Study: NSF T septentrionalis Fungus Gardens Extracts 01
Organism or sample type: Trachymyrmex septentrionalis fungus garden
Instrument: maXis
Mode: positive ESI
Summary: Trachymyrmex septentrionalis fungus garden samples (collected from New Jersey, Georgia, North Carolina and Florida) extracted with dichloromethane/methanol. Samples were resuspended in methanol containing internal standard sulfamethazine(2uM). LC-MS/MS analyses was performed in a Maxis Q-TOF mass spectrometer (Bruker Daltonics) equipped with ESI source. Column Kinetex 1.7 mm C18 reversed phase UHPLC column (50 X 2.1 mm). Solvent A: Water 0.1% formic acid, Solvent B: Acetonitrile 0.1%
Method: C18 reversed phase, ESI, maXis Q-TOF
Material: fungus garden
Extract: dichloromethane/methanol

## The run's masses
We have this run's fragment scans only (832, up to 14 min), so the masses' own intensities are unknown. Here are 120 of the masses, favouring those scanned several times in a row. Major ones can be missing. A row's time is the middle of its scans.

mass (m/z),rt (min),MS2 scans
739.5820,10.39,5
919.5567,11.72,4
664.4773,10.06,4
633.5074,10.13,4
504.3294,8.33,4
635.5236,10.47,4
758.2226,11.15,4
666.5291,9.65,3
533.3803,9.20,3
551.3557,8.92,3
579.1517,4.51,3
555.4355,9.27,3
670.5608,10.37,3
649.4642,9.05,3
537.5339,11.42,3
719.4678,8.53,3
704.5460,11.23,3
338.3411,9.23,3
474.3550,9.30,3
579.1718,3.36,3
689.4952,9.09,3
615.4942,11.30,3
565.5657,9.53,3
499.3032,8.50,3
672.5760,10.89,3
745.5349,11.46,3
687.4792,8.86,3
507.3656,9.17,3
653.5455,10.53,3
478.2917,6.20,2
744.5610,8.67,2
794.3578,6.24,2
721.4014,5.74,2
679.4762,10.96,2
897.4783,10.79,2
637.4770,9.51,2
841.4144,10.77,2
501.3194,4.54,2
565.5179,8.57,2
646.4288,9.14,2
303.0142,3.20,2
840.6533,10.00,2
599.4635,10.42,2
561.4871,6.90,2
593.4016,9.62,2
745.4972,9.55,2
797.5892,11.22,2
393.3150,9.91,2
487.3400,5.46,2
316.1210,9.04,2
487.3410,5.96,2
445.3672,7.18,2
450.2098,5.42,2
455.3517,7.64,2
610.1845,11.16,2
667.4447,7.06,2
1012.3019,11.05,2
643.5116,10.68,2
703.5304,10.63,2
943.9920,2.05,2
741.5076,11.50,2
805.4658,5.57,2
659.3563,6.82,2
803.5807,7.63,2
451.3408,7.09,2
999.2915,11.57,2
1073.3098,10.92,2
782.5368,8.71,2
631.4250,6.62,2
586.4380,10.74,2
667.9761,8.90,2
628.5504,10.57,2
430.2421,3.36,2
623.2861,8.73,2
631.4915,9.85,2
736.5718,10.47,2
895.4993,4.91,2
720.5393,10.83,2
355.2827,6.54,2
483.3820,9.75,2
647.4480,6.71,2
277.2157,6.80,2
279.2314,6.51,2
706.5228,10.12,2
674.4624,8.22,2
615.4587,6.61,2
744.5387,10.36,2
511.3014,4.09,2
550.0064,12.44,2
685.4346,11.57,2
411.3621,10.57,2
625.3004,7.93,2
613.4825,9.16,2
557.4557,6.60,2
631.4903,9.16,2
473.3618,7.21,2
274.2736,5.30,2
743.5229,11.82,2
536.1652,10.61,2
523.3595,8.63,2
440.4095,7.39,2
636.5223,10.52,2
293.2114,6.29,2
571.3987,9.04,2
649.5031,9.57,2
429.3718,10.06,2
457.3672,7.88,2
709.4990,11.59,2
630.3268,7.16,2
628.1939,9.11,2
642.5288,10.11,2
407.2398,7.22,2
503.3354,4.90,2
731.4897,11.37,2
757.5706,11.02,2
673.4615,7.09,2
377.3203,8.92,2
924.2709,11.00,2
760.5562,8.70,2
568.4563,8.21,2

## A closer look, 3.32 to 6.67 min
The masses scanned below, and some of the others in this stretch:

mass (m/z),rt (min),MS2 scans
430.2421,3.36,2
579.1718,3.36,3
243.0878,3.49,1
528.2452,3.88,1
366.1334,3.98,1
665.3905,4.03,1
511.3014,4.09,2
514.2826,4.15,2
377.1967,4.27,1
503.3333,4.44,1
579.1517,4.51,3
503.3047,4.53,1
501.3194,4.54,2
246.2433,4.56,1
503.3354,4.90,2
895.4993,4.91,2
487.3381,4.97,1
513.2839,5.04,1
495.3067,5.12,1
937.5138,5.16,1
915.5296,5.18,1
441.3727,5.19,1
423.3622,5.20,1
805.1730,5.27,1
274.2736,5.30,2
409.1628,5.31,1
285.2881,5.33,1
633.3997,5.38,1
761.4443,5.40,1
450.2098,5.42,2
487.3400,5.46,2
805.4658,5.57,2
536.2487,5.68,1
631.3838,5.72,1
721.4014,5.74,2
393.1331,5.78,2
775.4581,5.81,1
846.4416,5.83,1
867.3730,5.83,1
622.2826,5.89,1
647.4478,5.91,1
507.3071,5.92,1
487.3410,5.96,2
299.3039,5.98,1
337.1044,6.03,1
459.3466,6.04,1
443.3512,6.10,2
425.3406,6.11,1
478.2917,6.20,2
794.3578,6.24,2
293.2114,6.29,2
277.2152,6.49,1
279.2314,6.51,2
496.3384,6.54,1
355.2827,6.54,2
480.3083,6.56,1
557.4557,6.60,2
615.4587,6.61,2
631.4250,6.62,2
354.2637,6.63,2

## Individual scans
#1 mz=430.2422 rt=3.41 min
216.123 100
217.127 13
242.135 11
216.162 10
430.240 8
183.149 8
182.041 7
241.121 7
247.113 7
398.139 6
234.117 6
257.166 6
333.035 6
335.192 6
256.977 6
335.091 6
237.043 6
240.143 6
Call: Tentative composition C21H36NO8+. A better scan would help confirm this.
Peak formulas, by exact mass: m/z 430.240 C21H36NO8+ (precursor); m/z 240.143 C9H22NO6+; m/z 216.123 C10H18NO4+

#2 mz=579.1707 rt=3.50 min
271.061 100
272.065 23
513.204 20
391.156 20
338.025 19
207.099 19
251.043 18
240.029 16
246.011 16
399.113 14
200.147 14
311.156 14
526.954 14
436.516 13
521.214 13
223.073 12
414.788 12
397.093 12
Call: Ion formula C27H31O14+; adduct and structure open. A better scan would help confirm this. Much of the strong signal is not assigned to this ion.

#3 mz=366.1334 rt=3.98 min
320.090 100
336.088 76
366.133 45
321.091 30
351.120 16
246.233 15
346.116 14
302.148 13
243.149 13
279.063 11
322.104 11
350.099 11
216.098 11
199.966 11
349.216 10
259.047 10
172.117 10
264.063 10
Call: Ion C21H20NO5+, likely [M+H]+ of C21H19NO5; structure open.

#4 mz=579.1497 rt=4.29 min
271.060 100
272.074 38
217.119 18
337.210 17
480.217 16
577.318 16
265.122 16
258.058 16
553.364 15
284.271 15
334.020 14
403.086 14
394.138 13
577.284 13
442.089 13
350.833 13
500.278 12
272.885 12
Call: Tentative composition C30H27O12+.

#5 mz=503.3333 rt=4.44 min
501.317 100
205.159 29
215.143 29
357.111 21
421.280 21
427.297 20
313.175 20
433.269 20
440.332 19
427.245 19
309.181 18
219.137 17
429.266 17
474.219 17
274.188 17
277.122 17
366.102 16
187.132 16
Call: Tentative composition C28H48NaO6+.

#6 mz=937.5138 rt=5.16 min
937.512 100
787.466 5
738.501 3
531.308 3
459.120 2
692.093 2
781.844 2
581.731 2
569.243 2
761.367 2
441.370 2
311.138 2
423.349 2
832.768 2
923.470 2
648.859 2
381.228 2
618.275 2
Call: Tentative composition C47H78NaO17+. This ion alone may not settle the call.

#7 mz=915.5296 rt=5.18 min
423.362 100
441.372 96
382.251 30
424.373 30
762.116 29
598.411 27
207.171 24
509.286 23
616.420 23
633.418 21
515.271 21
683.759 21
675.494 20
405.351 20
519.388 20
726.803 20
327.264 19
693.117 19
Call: Tentative composition C47H79O17+.

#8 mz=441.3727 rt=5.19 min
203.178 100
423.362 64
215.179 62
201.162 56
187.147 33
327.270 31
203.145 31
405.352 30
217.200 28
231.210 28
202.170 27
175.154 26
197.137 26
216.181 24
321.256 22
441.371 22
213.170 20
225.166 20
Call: Ion formula C30H49O2+; adduct and structure open.

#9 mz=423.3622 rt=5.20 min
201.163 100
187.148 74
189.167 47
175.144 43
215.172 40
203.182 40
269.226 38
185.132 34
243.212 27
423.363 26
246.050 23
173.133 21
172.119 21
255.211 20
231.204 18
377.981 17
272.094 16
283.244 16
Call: Tentative composition C30H47O+. Much of the strong signal is not assigned to this ion.

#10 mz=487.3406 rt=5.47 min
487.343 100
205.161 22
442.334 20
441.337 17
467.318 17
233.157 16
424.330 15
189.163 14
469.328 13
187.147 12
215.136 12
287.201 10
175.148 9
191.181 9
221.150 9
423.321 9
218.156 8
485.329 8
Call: Ion C30H47O5+, likely [M+H]+ of C30H46O5; structure open.

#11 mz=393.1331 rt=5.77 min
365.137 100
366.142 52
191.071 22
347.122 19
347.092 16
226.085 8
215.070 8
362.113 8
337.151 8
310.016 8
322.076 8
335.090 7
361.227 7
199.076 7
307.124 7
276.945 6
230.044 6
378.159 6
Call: Likely Tephrosin, COc1cc2c(cc1OC)C1(O)C(=O)c3ccc4c(c3OC1CO2)C=CC(C)(C)O4 or a close isomer (C23H22O7, [M+H-H2O]+). Class: Isoflavonoids.
Structure candidates for C23H22O7 [M+H-H2O]+, most likely first: Tephrosin, COc1cc2c(cc1OC)C1(O)C(=O)c3ccc4c(c3OC1CO2)C=CC(C)(C)O4: 0.09; Sarcolobine, COc1cc2c(cc1OC)C1(O)C(=O)c3ccc4c(c3OC1CO2)C1C(O4)C1(C)C: 0.06; [IIN-based: Match], C=C(C)C1Cc2c(ccc3c2OC2COc4cc(OC)c(OC)cc4C2(O)C3=O)O1: 0.04; something else: 0.81
Peak formulas, by exact mass: m/z 365.137 C22H21O5+ (CO lost); m/z 347.092 C21H15O5+ (C2H6O lost); m/z 335.090 C20H15O5+ (C3H6O lost); m/z 215.070 C13H11O3+; m/z 199.076 C13H11O2+

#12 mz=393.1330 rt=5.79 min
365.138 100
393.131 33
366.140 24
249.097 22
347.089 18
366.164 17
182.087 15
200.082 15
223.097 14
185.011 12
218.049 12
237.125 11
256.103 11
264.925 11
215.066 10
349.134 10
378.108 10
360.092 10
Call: Ion formula C23H21O6+; adduct and structure open.

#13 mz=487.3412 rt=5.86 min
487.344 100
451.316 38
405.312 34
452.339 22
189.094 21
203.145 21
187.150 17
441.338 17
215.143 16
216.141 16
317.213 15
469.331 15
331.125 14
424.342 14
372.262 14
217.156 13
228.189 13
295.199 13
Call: Ion formula C30H47O5+; adduct and structure open. A better scan would help confirm this.

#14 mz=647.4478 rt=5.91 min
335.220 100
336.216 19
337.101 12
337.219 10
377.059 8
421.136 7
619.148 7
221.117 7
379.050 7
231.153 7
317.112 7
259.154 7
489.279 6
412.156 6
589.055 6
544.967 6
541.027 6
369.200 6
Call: Tentative composition C36H64NaO8+.
Peak formulas, by exact mass: m/z 259.154 C13H23O5+; m/z 221.117 C13H17O3+

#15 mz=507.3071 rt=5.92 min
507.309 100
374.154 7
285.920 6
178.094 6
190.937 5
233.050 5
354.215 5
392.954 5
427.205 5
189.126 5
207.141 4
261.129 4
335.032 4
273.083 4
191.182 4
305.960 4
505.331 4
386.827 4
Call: Ion formula C30H44NaO5+; adduct and structure open. This ion alone may not settle the call.

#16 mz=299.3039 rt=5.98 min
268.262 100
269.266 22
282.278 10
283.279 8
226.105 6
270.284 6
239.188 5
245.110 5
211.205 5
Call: Ion C18H39N2O+, likely [M+H]+ of C18H38N2O; structure open.
Structure candidates for C18H38N2O [M+H]+, most likely first: N-[3-(methylamino)propyl]tetradecanamide, CCCCCCCCCCCCCC(=O)NCCCNC: 0.50; something else: 0.50
Peak formulas, by exact mass: m/z 282.278 C18H36NO+ (NH3 lost); m/z 268.262 C17H34NO+ (CH5N lost); m/z 211.205 C14H27O+ (C4H12N2 lost)

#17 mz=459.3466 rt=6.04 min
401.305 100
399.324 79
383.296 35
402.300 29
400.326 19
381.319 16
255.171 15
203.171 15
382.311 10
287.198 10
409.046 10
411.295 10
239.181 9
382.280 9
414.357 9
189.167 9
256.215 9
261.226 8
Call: Ion formula C29H47O4+; adduct and structure open. Class: Steroids and steroid derivatives.
Structure candidates for C29H46O4 [M+H]+, most likely first: Tigogenin acetate, CC(=O)OC1CCC2(C)C(CCC3C2CCC2(C)C3CC3OC4(CCC(C)CO4)C(C)C32)C1: 0.06; CC(=O)OC1CCC2(C)C(C1)C(=O)C=C1C3CCC(C(C)CCCC(C)C)C3(C)CCC12O: 0.05; something else: 0.89
Peak formulas, by exact mass: m/z 401.305 C26H41O3+ (C3H6O lost); m/z 399.324 C27H43O2+ (C2H4O2 lost); m/z 383.296 C26H39O2+ (C3H8O2 lost)

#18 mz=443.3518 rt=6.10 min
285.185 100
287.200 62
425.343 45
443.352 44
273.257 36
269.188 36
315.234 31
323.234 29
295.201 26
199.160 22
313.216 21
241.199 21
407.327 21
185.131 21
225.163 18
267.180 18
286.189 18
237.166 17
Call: Ion formula C29H47O3+; adduct and structure open.

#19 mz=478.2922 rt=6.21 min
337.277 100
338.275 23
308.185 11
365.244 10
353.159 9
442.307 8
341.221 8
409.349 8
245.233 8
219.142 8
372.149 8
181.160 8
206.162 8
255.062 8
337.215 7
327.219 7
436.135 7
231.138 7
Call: Ion formula C23H45NO7P+; adduct and structure open.

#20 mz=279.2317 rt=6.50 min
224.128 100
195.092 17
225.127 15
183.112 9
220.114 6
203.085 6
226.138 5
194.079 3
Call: Tentative composition C18H31O2+. Much of the strong signal is not assigned to this ion.

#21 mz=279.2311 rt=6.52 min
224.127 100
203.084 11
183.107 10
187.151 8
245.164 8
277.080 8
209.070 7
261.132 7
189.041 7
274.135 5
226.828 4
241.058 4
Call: Tentative composition C18H31O2+. A better scan would help confirm this. Much of the strong signal is not assigned to this ion.

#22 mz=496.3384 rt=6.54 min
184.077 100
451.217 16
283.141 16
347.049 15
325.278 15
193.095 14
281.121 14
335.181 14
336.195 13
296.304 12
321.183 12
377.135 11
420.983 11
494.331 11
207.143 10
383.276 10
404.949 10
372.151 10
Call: Tentative composition C24H51NO7P+.

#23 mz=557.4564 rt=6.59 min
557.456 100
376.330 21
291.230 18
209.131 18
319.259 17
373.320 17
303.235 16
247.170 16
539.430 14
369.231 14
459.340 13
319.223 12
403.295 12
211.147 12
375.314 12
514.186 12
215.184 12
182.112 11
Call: Tentative composition C36H61O4+.

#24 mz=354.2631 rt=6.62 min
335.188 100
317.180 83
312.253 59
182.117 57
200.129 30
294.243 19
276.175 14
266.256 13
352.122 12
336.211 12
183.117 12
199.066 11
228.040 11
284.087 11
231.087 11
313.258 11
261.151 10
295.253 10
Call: Ion formula C20H36NO4+; adduct and structure open. Much of the strong signal is not assigned to this ion.

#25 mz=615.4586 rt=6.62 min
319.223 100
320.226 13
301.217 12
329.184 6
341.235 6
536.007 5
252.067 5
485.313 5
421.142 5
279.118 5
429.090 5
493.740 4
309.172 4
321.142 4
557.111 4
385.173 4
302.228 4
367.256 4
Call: Ion formula C36H64NaO6+; adduct and structure open. A better scan would help confirm this.
Peak formulas, by exact mass: m/z 319.223 C18H32NaO3+; m/z 301.217 C20H29O2+

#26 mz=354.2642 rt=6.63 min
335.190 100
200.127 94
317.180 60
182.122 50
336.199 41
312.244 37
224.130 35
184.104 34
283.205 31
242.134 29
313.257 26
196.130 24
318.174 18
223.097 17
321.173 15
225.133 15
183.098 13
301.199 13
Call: Tentative composition C20H36NO4+. Much of the strong signal is not assigned to this ion.

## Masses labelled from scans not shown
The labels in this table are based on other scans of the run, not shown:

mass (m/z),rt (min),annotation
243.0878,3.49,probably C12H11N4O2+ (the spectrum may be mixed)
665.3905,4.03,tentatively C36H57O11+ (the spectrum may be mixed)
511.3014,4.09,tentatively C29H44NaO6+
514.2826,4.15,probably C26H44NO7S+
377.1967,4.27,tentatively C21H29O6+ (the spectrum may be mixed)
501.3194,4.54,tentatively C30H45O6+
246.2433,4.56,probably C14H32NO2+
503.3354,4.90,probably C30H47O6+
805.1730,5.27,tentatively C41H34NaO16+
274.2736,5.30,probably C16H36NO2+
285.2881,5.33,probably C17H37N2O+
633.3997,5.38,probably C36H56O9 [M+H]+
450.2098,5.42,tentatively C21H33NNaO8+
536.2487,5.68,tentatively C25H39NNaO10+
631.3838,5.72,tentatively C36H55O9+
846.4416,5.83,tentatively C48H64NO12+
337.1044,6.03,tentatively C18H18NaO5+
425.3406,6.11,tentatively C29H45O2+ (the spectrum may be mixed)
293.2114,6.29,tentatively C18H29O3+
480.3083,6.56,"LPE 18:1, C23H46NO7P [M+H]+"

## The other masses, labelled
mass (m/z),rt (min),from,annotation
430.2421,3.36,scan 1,tentatively C21H36NO8+
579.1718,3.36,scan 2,probably C27H31O14+ (the spectrum may be mixed)
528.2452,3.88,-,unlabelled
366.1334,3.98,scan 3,probably C21H19NO5 [M+H]+
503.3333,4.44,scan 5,tentatively C28H48NaO6+
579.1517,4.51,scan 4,tentatively C30H27O12+
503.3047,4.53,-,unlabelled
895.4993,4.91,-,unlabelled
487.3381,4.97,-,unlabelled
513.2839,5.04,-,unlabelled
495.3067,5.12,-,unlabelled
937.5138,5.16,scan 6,tentatively C47H78NaO17+
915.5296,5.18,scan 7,tentatively C47H79O17+
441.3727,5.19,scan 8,probably C30H49O2+
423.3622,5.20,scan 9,tentatively C30H47O+ (the spectrum may be mixed)
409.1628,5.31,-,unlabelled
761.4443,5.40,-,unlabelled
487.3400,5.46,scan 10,probably C30H46O5 [M+H]+
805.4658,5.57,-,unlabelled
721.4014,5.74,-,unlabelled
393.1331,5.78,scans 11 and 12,"likely Tephrosin or an isomer, C23H22O7 [M+H-H2O]+"
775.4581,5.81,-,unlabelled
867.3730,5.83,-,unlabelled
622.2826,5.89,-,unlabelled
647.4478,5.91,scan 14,tentatively C36H64NaO8+
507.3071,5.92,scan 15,probably C30H44NaO5+
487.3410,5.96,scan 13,probably C30H47O5+
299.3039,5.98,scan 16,probably C18H38N2O [M+H]+
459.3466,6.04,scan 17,C29H47O4+
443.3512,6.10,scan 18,probably C29H47O3+
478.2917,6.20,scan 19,probably C23H45NO7P+
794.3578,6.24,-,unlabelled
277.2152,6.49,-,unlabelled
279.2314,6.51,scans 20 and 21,tentatively C18H31O2+ (the spectrum may be mixed)
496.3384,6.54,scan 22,tentatively C24H51NO7P+
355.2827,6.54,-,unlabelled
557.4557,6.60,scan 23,tentatively C36H61O4+
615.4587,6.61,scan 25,probably C36H64NaO6+
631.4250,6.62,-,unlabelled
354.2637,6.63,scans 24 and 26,probably C20H36NO4+ (the spectrum may be mixed)